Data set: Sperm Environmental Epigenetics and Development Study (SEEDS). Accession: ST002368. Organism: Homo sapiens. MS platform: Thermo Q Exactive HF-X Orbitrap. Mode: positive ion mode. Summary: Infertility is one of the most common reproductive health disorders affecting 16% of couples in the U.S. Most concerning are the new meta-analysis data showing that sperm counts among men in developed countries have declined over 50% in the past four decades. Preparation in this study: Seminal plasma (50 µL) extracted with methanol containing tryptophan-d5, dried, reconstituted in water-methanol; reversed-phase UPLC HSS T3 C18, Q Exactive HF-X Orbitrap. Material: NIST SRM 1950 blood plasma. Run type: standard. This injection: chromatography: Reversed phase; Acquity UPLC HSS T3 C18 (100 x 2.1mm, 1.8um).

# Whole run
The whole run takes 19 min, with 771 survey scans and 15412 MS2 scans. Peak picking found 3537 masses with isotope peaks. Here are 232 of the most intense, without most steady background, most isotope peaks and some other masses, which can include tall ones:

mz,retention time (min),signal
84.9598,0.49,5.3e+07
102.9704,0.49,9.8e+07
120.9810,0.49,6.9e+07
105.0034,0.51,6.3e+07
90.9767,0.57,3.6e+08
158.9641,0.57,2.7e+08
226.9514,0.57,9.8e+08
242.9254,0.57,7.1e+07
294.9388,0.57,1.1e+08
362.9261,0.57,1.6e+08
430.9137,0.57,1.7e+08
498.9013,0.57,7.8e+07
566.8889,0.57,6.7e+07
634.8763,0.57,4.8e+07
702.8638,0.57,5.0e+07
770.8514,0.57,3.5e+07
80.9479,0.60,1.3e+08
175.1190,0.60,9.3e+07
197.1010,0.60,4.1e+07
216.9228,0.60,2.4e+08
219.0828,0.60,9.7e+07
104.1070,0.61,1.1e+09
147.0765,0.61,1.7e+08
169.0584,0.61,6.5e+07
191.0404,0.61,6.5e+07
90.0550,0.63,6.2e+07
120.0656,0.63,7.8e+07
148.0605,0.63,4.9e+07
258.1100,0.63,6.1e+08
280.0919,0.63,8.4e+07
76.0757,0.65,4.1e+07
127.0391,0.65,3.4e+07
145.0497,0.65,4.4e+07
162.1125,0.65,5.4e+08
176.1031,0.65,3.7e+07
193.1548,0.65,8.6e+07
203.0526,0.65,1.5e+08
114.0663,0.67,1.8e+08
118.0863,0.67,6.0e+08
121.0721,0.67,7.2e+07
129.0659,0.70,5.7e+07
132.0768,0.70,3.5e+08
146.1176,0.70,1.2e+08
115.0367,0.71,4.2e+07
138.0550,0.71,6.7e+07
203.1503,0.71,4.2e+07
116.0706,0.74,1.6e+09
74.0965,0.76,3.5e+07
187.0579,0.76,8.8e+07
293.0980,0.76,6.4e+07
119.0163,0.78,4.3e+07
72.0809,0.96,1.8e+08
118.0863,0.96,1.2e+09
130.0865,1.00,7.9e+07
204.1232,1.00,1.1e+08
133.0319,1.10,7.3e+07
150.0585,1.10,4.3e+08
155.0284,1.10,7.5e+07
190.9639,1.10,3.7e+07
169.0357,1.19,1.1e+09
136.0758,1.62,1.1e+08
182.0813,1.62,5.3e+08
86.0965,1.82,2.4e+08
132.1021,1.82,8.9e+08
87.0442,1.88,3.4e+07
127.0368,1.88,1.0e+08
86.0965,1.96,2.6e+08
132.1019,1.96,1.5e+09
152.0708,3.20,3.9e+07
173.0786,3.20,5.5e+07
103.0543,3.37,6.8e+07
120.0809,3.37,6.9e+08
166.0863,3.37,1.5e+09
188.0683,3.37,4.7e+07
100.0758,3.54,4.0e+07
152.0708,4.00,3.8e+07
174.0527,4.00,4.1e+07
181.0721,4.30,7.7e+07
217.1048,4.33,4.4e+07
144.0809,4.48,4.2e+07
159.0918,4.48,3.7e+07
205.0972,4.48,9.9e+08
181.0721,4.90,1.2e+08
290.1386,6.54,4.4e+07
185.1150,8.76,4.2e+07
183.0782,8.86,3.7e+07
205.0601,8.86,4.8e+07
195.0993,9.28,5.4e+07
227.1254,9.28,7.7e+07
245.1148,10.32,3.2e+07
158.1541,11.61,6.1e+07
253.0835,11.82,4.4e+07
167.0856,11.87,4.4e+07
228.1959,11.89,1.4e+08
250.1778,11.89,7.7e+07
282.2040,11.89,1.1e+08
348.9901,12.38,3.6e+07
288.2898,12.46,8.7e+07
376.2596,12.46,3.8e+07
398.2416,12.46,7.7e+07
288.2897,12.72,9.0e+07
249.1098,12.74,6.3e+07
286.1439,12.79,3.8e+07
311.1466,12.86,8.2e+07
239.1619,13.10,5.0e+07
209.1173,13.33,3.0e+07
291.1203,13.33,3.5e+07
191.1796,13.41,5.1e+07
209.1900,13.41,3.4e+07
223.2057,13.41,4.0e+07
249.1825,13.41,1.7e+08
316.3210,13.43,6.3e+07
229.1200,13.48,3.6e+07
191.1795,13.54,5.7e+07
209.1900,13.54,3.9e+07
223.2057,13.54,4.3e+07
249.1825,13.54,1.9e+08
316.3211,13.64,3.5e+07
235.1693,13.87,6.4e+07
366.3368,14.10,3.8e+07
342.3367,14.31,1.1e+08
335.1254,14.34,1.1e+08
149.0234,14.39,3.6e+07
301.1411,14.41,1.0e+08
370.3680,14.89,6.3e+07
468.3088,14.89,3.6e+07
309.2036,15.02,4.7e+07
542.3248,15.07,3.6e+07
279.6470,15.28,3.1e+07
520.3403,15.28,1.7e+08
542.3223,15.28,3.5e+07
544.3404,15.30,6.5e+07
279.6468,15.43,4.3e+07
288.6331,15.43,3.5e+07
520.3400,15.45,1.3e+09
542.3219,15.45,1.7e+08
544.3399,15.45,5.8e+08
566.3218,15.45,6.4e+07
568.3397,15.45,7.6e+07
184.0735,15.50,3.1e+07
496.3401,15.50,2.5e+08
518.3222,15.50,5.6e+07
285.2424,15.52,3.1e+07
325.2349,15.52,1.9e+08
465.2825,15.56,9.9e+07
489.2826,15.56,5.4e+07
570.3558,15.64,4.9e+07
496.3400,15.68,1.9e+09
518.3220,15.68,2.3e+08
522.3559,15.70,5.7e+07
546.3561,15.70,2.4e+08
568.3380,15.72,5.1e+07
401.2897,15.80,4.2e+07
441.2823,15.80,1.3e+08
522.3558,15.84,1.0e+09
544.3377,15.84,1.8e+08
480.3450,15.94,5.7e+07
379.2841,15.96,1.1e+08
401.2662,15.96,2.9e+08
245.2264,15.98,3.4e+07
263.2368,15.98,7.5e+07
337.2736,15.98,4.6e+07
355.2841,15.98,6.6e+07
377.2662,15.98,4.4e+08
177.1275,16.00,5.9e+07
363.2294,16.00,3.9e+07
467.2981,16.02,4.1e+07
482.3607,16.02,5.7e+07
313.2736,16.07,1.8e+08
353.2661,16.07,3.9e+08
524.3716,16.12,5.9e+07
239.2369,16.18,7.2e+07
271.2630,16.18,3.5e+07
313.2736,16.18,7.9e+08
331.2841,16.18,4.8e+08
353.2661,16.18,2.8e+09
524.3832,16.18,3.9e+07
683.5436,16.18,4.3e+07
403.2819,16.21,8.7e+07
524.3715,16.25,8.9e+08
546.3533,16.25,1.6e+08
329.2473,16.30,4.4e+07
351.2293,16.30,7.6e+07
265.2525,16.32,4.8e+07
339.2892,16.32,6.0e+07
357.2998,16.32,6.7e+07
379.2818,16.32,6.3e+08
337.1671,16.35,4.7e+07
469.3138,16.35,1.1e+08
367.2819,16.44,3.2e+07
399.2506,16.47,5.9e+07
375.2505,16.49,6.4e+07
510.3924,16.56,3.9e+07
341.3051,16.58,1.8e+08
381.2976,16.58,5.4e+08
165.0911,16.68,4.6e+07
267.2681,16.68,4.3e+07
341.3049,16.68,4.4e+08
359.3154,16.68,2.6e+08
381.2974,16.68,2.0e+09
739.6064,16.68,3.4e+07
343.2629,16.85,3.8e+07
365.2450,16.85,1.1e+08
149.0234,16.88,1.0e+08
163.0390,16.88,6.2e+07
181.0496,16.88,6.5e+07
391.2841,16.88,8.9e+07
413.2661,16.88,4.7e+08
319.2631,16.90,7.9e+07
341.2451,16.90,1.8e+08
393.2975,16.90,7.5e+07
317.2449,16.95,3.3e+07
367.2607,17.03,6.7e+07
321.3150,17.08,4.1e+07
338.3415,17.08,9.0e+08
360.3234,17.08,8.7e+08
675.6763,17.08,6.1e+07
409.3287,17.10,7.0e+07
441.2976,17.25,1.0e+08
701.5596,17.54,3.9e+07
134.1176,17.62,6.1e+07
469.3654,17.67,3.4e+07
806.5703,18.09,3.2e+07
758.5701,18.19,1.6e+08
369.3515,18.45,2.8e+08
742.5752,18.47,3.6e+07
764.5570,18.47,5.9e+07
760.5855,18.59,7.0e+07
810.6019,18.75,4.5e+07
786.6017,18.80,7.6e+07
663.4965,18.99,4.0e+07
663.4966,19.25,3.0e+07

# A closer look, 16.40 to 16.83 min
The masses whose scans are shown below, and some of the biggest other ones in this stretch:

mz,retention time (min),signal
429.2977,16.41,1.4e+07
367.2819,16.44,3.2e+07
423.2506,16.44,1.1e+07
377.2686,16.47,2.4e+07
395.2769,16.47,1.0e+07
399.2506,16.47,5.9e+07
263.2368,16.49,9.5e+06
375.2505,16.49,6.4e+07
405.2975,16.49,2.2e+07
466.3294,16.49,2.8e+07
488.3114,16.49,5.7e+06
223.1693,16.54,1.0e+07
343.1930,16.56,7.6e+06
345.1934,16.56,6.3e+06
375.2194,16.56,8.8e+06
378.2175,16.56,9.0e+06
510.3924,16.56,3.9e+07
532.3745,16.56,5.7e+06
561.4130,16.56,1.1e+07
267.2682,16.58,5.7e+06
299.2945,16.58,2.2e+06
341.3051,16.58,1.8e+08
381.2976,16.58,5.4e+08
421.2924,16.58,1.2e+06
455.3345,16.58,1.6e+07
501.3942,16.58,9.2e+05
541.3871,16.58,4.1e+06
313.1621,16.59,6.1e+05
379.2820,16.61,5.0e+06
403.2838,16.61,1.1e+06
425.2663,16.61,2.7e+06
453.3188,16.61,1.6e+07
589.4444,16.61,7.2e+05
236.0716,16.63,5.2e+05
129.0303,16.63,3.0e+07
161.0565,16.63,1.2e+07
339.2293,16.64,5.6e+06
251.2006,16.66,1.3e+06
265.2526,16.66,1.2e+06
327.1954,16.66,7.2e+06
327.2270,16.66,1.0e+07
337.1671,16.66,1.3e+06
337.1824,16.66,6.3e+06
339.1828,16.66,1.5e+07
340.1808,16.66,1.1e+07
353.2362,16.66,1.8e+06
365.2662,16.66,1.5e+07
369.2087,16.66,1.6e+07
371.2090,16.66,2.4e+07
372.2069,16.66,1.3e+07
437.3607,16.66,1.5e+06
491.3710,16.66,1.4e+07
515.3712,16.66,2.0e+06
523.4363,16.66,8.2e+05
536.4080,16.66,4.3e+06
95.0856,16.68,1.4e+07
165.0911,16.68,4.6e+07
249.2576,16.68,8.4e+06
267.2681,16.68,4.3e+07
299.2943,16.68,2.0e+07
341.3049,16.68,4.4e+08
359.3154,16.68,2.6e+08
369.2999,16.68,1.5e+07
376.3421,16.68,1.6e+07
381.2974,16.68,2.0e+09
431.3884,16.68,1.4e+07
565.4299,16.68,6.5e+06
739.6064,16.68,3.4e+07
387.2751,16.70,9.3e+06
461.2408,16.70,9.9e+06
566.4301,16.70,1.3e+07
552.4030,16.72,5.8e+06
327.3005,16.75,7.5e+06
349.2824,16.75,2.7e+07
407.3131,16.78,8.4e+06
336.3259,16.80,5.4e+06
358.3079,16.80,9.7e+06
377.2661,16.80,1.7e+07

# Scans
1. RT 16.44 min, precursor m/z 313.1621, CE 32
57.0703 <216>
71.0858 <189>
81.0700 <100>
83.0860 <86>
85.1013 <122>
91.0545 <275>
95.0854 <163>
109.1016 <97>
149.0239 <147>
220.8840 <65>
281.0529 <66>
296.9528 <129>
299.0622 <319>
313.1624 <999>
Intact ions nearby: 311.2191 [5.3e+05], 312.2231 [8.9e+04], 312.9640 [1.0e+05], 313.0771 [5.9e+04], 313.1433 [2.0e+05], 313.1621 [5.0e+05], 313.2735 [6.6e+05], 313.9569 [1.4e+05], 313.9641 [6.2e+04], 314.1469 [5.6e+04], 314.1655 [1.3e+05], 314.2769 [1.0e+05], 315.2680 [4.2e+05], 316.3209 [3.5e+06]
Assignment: Small ions: 109.1016 C8H13+, 95.0854 C7H11+, 91.0545 C7H7+, 85.1013 C6H13+, 83.0860 C6H11+, 81.0700 C6H9+, 71.0858 C5H11+, 57.0703 C4H9+. Often a marker: 91.0545 (benzyl or tropylium); isomers are possible. The spectrum may be mixed.

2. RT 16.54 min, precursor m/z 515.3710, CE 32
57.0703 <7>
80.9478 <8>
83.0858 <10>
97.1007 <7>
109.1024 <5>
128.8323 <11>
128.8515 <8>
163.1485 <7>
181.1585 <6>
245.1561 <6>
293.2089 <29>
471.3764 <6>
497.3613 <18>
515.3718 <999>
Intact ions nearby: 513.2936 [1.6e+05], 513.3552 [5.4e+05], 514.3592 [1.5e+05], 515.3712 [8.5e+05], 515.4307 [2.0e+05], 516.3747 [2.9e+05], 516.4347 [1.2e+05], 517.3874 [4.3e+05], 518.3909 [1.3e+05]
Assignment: Best ion formula, uncertain: C30H52NaO5+.
Fragment ions: m/z 515.3718 precursor; m/z 497.3613 C30H50NaO4+ loss of H2O; m/z 293.2089 C16H30NaO3+; m/z 181.1585 C12H21O+; m/z 163.1485 C12H19+; m/z 97.1007 C7H13+; m/z 83.0858 C6H11+; m/z 57.0703 C4H9+

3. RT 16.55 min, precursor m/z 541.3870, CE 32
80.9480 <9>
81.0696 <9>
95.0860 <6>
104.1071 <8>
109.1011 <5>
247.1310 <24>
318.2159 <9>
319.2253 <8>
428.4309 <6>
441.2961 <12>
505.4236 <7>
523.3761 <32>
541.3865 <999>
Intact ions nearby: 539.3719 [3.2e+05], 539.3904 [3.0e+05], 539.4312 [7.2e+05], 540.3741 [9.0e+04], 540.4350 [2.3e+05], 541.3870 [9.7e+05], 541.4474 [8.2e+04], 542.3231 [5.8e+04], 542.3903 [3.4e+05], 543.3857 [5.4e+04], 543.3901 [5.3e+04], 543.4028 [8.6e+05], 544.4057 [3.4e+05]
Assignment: Best ion formula, uncertain: C32H54NaO5+.
Fragment ions: m/z 541.3865 precursor; m/z 523.3761 C32H52NaO4+ loss of H2O; m/z 319.2253 C18H32NaO3+; m/z 247.1310 C13H20NaO3+; m/z 109.1011 C8H13+; m/z 95.0860 C7H11+; m/z 81.0696 C6H9+

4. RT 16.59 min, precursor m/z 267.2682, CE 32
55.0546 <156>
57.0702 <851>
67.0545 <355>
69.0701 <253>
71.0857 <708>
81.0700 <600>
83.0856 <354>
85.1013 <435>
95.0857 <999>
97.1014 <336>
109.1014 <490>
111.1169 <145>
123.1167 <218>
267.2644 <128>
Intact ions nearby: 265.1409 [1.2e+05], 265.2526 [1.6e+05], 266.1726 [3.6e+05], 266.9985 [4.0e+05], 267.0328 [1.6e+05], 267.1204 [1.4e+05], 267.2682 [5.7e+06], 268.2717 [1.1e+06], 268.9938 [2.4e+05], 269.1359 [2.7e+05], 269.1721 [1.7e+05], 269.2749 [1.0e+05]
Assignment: The ion is C18H35O+.
Fragment ions: m/z 123.1167 C9H15+ loss of C9H20O; m/z 111.1169 C8H15+ loss of C10H20O; m/z 109.1014 C8H13+ loss of C10H22O; m/z 97.1014 C7H13+ loss of C11H22O; m/z 95.0857 C7H11+ loss of C11H24O; m/z 85.1013 C6H13+ loss of C12H22O; m/z 83.0856 C6H11+ loss of C12H24O; m/z 81.0700 C6H9+ loss of C12H26O; m/z 71.0857 C5H11+ loss of C13H24O; m/z 69.0701 C5H9+ loss of C13H26O; m/z 67.0545 C5H7+; m/z 57.0702 C4H9+; m/z 55.0546 C4H7+

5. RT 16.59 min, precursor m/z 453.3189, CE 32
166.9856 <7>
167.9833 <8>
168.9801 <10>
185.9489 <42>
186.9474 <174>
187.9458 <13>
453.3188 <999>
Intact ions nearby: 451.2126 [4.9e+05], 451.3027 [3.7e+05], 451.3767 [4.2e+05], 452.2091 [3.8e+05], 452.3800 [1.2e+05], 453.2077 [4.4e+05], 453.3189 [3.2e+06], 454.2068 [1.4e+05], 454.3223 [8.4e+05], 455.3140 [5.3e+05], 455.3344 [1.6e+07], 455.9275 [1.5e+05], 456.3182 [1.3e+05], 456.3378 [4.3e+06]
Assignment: The ion is C24H46NaO6+. Another ion of the same compound would help confirm this.

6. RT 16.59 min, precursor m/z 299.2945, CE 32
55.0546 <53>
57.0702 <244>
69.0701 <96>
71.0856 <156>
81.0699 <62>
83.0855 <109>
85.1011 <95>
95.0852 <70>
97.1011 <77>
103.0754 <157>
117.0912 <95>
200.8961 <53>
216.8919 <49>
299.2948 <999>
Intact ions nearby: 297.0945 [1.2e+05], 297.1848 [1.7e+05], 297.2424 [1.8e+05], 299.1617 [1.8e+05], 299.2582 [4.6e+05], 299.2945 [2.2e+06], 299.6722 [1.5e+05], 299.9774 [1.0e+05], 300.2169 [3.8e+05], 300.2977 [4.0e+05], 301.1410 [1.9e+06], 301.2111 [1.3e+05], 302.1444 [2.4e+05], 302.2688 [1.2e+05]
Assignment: Likely formula C19H38O2 ([M+H]+, ion C19H39O2+).
Fragment ions: m/z 299.2948 precursor; m/z 117.0912 C6H13O2+ loss of C13H26; m/z 103.0754 C5H11O2+ loss of C14H28; m/z 97.1011 C7H13+; m/z 95.0852 C7H11+; m/z 85.1011 C6H13+; m/z 83.0855 C6H11+; m/z 81.0699 C6H9+; m/z 71.0856 C5H11+; m/z 69.0701 C5H9+; m/z 57.0702 C4H9+; m/z 55.0546 C4H7+

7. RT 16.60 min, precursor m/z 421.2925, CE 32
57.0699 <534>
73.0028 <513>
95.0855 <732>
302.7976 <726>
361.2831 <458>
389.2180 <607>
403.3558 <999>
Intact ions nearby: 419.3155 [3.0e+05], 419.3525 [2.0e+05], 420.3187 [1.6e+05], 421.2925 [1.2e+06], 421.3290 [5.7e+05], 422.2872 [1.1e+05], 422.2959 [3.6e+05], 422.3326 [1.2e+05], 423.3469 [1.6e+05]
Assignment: Best ion formula, uncertain: C23H42NaO5+. Another ion of the same compound would help confirm this.

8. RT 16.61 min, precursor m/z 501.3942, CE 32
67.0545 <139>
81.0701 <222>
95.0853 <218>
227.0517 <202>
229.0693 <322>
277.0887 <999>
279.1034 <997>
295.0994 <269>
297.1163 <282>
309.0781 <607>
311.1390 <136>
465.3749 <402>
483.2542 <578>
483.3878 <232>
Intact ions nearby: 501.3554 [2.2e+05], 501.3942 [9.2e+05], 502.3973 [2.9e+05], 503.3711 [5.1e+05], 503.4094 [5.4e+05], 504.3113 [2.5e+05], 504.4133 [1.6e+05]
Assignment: Small ions: 95.0853 C7H11+, 81.0701 C6H9+, 67.0545 C5H7+.

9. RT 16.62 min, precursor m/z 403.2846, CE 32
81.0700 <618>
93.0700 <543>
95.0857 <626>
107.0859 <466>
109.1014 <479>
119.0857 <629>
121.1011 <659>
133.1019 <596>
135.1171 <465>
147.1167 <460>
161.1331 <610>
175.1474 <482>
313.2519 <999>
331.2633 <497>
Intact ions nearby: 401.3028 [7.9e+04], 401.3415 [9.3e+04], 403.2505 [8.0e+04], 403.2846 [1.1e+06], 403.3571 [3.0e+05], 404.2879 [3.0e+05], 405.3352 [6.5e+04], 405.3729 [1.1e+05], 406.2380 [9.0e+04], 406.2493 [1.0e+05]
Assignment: Formula candidates: C25H39O4+ 0.85. The first would be C25H38O4 as [M+H]+. Under C25H39O4+: peaks explained: 331.2633 C22H35O2+, 313.2519 C22H33O+, 175.1474 C13H19+, 161.1331 C12H17+, 147.1167 C11H15+, 135.1171 C10H15+, 133.1019 C10H13+, 121.1011 C9H13+, 119.0857 C9H11+, 109.1014 C8H13+, 107.0859 C8H11+, 95.0857 C7H11+, 93.0700 C7H9+, 81.0700 C6H9+.

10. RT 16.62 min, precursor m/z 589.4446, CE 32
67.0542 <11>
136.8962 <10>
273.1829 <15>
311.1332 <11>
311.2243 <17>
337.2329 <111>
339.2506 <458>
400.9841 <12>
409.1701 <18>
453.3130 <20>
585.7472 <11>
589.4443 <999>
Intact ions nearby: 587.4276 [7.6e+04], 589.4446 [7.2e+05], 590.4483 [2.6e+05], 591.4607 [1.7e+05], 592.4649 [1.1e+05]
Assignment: Best ion formula, uncertain: C34H62NaO6+. A better scan would help confirm this.
Fragment ions: m/z 589.4443 precursor; m/z 339.2506 C18H36NaO4+

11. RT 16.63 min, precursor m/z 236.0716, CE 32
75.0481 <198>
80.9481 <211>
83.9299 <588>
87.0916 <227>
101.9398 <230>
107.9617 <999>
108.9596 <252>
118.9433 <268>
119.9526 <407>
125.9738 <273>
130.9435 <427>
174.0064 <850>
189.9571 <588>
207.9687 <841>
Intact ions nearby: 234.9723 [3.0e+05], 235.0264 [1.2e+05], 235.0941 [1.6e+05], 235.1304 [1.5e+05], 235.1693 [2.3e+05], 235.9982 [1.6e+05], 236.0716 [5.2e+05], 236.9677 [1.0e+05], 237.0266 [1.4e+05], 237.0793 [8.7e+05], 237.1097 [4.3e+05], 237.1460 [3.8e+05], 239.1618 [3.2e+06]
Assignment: Small ions: 87.0916 C4H11N2+.

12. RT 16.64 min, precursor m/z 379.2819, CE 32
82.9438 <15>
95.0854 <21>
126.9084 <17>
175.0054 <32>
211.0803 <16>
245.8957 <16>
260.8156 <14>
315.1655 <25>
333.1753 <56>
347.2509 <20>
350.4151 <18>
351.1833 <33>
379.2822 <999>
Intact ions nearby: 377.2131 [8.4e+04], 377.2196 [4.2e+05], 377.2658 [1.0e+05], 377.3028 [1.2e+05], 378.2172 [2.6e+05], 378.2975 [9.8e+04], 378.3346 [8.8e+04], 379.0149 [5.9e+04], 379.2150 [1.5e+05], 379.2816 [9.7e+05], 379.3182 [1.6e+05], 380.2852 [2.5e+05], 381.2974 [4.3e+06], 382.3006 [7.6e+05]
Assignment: Best ion formula, uncertain: C21H40NaO4+. Another ion of the same compound would help confirm this.

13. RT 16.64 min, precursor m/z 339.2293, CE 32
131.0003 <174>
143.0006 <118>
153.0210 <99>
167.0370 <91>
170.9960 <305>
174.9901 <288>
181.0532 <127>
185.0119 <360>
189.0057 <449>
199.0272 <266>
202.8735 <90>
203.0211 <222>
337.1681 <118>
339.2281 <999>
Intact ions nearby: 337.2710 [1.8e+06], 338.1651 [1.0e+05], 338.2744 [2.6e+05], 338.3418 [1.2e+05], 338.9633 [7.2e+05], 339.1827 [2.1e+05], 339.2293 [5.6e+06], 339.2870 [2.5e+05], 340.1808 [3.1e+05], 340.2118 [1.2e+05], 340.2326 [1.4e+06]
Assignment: The ion is C21H32NaO2+. Another ion of the same compound would help confirm this. Much of the strong signal is not assigned to this ion.

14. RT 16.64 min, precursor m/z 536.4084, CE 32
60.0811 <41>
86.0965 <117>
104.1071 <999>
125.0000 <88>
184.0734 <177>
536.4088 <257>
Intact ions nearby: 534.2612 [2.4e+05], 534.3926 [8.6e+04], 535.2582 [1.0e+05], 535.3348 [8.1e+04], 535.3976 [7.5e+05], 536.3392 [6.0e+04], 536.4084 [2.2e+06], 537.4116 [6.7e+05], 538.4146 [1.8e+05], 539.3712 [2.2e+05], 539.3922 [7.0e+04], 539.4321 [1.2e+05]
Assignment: Likely the lipid LPC O-20:1 (C28H58NO6P, [M+H]+).
Fragment ions: m/z 536.4088 precursor; m/z 184.0734 C5H15NO4P+; m/z 125.0000 C2H6O4P+; m/z 104.1071 C5H14NO+; m/z 86.0965 C5H12N+; m/z 60.0811 C3H10N+

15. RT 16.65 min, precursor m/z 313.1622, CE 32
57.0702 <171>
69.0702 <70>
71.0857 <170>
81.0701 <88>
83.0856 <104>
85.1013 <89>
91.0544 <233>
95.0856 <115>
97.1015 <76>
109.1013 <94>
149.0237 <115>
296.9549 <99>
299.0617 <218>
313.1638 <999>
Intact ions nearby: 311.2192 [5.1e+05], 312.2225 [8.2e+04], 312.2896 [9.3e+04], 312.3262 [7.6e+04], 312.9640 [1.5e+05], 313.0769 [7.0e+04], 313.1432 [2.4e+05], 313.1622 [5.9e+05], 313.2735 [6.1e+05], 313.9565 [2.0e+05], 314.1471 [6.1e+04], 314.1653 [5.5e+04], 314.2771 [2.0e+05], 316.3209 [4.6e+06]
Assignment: Small ions: 109.1013 C8H13+, 97.1015 C7H13+, 95.0856 C7H11+, 91.0544 C7H7+, 85.1013 C6H13+, 83.0856 C6H11+, 81.0701 C6H9+, 71.0857 C5H11+, 69.0702 C5H9+, 57.0702 C4H9+. Often a marker: 91.0544 (benzyl or tropylium); isomers are possible. The spectrum may be mixed.

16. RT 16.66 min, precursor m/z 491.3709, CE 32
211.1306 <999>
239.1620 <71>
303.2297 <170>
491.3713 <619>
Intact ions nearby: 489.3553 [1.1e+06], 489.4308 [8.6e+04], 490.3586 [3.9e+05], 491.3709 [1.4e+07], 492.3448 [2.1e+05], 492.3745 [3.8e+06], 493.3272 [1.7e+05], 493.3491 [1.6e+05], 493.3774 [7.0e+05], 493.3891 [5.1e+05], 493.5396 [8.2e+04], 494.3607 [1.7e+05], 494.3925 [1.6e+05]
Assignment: Formula candidates: C28H52NaO5+ 0.13.

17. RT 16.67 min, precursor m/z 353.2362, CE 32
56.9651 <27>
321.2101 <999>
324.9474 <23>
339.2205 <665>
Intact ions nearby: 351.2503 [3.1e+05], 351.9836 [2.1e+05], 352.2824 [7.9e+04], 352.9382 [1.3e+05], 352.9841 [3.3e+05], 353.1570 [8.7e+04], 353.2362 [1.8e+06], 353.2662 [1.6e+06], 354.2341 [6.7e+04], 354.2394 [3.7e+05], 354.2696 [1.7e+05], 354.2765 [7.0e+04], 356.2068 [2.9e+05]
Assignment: Formula candidates: C17H37O5S+ 0.09. Neutral losses: CH4O to 321.2101. The spectrum may be mixed.

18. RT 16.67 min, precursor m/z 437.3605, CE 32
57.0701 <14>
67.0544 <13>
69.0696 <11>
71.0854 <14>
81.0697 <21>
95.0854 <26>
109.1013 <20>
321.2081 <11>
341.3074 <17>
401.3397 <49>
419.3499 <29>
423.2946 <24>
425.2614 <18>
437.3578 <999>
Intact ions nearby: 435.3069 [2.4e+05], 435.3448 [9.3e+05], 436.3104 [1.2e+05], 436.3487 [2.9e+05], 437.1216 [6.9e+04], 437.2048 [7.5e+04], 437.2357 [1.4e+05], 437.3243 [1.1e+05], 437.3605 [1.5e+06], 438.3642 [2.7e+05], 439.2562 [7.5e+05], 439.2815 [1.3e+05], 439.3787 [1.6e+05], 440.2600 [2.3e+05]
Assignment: Neutral losses: H2O to 419.3499, 2 H2O to 401.3397. Small ions: 109.1013 C8H13+, 95.0854 C7H11+, 81.0697 C6H9+, 71.0854 C5H11+, 69.0696 C5H9+, 67.0544 C5H7+, 57.0701 C4H9+.

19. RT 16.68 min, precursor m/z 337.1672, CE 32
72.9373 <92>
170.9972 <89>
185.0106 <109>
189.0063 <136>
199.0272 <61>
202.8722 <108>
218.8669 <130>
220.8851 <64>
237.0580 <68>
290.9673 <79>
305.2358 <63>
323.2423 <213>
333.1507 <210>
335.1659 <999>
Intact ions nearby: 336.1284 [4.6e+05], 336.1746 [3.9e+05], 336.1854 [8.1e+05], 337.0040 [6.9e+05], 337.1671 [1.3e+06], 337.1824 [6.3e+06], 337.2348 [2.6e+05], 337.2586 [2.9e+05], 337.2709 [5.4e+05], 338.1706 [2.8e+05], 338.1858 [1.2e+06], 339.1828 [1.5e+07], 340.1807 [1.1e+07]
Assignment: Not annotated. The spectrum may be mixed.

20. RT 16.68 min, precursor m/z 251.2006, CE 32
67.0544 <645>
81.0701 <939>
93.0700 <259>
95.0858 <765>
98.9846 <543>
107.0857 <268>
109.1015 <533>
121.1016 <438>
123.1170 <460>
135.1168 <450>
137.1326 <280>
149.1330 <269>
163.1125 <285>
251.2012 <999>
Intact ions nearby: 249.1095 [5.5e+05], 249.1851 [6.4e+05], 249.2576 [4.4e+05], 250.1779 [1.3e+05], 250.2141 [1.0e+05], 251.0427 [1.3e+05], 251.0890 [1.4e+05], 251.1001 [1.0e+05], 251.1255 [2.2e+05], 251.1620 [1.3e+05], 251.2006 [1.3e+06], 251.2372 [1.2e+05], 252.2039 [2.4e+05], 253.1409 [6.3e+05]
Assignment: The ion is C16H27O2+. Class: Fatty Acyls.
Fragment ions: m/z 251.2012 precursor; m/z 163.1125 C11H15O+ loss of C5H12O; m/z 149.1330 C11H17+ loss of C5H10O2; m/z 137.1326 C10H17+ loss of C6H10O2; m/z 135.1168 C10H15+ loss of C6H12O2; m/z 123.1170 C9H15+ loss of C7H12O2; m/z 121.1016 C9H13+ loss of C7H14O2; m/z 109.1015 C8H13+ loss of C8H14O2; m/z 107.0857 C8H11+ loss of C8H16O2; m/z 95.0858 C7H11+ loss of C9H16O2; m/z 93.0700 C7H9+ loss of C9H18O2; m/z 81.0701 C6H9+ loss of C10H18O2; m/z 67.0544 C5H7+ loss of C11H20O2

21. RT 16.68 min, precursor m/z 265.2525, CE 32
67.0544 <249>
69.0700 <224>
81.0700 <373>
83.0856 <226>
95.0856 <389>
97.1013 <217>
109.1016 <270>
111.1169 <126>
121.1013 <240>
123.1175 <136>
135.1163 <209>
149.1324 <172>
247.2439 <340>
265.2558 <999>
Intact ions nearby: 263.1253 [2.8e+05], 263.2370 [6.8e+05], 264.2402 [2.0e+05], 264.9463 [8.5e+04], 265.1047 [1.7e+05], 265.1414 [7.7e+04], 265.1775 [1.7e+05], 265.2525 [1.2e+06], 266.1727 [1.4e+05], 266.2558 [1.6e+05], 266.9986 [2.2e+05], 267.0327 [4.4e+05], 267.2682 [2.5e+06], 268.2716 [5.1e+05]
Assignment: Small ions: 149.1324 C11H17+, 123.1175 C9H15+, 121.1013 C9H13+, 111.1169 C8H15+, 109.1016 C8H13+, 97.1013 C7H13+, 95.0856 C7H11+, 83.0856 C6H11+, 81.0700 C6H9+, 69.0700 C5H9+, 67.0544 C5H7+.

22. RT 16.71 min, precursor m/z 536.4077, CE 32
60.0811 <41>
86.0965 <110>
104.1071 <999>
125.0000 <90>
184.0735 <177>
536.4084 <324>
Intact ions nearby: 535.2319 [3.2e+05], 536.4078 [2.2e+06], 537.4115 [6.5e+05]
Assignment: Likely the lipid LPC O-20:1 (C28H58NO6P, [M+H]+).
Fragment ions: m/z 536.4084 precursor; m/z 184.0735 C5H15NO4P+; m/z 125.0000 C2H6O4P+; m/z 104.1071 C5H14NO+; m/z 86.0965 C5H12N+; m/z 60.0811 C3H10N+

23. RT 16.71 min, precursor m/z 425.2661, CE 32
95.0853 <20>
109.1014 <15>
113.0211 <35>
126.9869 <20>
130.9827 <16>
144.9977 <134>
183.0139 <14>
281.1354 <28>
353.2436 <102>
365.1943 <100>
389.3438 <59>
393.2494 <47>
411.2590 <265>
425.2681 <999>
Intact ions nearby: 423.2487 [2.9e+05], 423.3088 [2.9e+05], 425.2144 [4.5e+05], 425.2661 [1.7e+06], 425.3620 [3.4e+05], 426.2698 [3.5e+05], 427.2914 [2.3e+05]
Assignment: The ion is C25H38NaO4+. Another ion of the same compound would help confirm this.

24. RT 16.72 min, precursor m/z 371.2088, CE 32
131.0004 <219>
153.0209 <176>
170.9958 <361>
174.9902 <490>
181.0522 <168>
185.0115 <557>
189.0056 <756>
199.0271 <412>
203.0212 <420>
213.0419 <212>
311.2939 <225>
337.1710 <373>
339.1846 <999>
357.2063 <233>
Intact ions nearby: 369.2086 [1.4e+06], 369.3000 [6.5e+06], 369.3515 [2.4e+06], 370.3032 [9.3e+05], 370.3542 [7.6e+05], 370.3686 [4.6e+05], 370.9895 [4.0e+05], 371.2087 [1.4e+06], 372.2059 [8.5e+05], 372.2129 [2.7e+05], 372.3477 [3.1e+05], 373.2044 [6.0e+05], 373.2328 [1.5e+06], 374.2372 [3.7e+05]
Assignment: Formula candidates: C18H32N2O4P+ 0.14.

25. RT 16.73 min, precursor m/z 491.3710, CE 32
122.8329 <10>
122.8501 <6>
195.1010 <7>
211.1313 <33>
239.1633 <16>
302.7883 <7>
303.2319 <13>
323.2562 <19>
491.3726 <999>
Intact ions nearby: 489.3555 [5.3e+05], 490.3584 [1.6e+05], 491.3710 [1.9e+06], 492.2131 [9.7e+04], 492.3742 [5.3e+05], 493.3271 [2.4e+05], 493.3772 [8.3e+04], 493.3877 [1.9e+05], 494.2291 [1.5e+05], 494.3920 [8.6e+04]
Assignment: No confident match or formula.

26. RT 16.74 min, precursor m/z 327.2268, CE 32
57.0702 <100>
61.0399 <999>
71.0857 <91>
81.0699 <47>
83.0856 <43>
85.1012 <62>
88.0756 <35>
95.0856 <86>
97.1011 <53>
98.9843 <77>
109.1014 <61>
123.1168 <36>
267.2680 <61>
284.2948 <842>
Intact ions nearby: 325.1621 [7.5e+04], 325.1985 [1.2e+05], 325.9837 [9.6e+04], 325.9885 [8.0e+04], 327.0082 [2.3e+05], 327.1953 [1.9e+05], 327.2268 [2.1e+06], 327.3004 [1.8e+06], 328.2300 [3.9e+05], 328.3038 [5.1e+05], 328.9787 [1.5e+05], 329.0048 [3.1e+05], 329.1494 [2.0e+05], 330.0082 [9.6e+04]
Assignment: Small ions: 109.1014 C8H13+, 97.1011 C7H13+, 95.0856 C7H11+, 85.1012 C6H13+, 71.0857 C5H11+, 57.0702 C4H9+. The spectrum may be mixed.

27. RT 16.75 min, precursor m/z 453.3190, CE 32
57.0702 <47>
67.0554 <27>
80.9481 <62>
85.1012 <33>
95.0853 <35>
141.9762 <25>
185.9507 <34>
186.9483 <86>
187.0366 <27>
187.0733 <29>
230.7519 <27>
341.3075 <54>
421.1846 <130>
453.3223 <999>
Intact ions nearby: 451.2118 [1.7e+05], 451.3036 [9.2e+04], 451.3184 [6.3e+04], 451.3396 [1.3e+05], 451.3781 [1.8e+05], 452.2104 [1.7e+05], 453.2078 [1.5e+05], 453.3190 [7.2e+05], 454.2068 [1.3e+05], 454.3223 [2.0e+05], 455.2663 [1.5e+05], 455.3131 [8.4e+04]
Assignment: Small ions: 95.0853 C7H11+, 85.1012 C6H13+, 57.0702 C4H9+.

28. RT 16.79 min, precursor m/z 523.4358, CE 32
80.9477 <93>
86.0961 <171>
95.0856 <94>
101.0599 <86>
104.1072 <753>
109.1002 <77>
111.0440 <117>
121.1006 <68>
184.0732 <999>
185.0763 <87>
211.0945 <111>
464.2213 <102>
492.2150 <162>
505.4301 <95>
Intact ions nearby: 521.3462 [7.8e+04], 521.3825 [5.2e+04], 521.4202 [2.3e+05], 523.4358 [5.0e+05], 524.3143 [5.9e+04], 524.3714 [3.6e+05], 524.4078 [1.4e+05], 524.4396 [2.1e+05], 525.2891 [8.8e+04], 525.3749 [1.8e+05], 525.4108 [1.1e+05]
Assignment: Small ions: 111.0440 C6H7O2+, 104.1072 C5H14NO+, 101.0599 C5H9O2+, 95.0856 C7H11+, 86.0961 C5H12N+. Often a marker: 104.1072 (choline); isomers are possible.

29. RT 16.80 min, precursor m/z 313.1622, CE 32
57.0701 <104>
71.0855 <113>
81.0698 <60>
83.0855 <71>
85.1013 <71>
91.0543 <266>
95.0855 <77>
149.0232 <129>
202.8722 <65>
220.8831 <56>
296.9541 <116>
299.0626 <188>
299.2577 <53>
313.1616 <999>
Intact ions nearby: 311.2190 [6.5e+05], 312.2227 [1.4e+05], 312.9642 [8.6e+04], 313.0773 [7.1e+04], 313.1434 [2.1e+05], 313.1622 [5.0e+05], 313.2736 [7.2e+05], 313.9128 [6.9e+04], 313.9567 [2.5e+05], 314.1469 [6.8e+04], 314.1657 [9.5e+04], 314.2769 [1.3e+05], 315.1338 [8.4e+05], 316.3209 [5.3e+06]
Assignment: Small ions: 95.0855 C7H11+, 91.0543 C7H7+, 85.1013 C6H13+, 83.0855 C6H11+, 81.0698 C6H9+, 71.0855 C5H11+, 57.0701 C4H9+. Often a marker: 91.0543 (benzyl or tropylium); isomers are possible. The spectrum may be mixed.

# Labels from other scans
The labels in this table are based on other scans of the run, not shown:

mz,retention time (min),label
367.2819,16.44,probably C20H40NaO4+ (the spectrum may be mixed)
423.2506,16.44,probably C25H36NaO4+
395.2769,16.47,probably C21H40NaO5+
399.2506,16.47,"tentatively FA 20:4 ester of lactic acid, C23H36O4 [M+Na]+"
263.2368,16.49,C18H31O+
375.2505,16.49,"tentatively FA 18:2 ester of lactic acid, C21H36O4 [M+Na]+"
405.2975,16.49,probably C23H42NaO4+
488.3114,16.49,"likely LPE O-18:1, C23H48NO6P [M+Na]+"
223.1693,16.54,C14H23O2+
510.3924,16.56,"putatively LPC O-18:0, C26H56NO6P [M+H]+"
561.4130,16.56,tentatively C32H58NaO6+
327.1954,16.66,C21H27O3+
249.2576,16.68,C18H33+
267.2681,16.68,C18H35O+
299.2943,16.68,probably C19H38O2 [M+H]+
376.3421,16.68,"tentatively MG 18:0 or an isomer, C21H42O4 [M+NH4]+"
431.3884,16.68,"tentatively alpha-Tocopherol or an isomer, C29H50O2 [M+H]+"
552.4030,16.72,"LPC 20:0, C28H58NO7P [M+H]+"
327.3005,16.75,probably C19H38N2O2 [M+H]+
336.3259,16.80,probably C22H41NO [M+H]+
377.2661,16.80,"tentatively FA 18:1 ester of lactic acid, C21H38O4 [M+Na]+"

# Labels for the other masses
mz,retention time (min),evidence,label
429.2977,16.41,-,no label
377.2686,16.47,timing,probably [M+H]+ of the molecule that gives 399.2506 (tentatively FA 20:4 ester of lactic acid)
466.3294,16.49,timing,probably [M+H]+ of the molecule that gives 488.3114 (likely LPE O-18:1)
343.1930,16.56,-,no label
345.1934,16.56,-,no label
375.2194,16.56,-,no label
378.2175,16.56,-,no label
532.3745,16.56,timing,probably [M+Na]+ of the molecule that gives 510.3924 (putatively LPC O-18:0)
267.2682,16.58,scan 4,C18H35O+
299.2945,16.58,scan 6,probably C19H38O2 [M+H]+
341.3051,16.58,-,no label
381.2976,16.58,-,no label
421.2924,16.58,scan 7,tentatively C23H42NaO5+
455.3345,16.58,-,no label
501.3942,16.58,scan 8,no label
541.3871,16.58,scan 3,tentatively C32H54NaO5+
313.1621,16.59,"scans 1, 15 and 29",no label
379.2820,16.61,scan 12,tentatively C21H40NaO4+
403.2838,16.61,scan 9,no label
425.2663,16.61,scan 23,probably C25H38NaO4+
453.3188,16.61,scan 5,probably C24H46NaO6+
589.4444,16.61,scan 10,tentatively C34H62NaO6+
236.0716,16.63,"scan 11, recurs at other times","no label (perhaps background, or a peak's tail)"
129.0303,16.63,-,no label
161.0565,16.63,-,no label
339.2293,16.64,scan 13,probably C21H32NaO2+ (the spectrum may be mixed)
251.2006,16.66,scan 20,C16H27O2+
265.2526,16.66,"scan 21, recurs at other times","no label (perhaps background, or a peak's tail)"
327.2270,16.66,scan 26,no label
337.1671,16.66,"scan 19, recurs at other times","no label (perhaps background, or a peak's tail)"
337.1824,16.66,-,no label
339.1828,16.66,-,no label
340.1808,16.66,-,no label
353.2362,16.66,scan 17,no label
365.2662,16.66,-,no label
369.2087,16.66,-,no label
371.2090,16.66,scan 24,no label
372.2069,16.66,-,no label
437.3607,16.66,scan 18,no label
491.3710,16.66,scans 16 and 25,no label
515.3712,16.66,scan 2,tentatively C30H52NaO5+
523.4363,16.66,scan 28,no label
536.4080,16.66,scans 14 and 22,"likely LPC O-20:1, C28H58NO6P [M+H]+"
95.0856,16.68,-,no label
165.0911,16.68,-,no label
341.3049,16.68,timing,probably [M+H-H2O]+ of the molecule that gives 376.3421 (tentatively MG 18:0 or an isomer)
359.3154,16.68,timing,probably [M+H]+ of the molecule that gives 376.3421 (tentatively MG 18:0 or an isomer)
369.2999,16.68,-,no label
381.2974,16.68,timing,probably [M+Na]+ of the molecule that gives 376.3421 (tentatively MG 18:0 or an isomer)
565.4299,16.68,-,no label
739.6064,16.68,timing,probably [2M+Na]+ of the molecule that gives 376.3421 (tentatively MG 18:0 or an isomer)
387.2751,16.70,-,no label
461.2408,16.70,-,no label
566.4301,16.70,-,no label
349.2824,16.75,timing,probably [M+Na]+ of the molecule that gives 327.3005 (C19H38N2O2)
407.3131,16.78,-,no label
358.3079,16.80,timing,probably [M+Na]+ of the molecule that gives 336.3259 (C22H41NO)

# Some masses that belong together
- At 16.47 min, 2 masses probably come from one molecule, tentatively FA 20:4 ester of lactic acid (C23H36O4): 399.2506 [M+Na]+ and 377.2686 [M+H]+.
- At 16.49 min, 2 masses probably come from one molecule, likely LPE O-18:1 (C23H48NO6P): 488.3114 [M+Na]+ and 466.3294 [M+H]+.
- At 16.56 min, 2 masses probably come from one molecule, putatively LPC O-18:0 (C26H56NO6P): 510.3924 [M+H]+ and 532.3745 [M+Na]+.
- At 16.68 min, 5 masses probably come from one molecule, tentatively MG 18:0 or an isomer (C21H42O4): 376.3421 [M+NH4]+, 359.3154 [M+H]+, 381.2974 [M+Na]+, 341.3049 [M+H-H2O]+ and 739.6064 [2M+Na]+.
- At 16.75 min, 2 masses probably come from one molecule, C19H38N2O2: 327.3005 [M+H]+ and 349.2824 [M+Na]+.
- At 16.80 min, 2 masses probably come from one molecule, C22H41NO: 336.3259 [M+H]+ and 358.3079 [M+Na]+.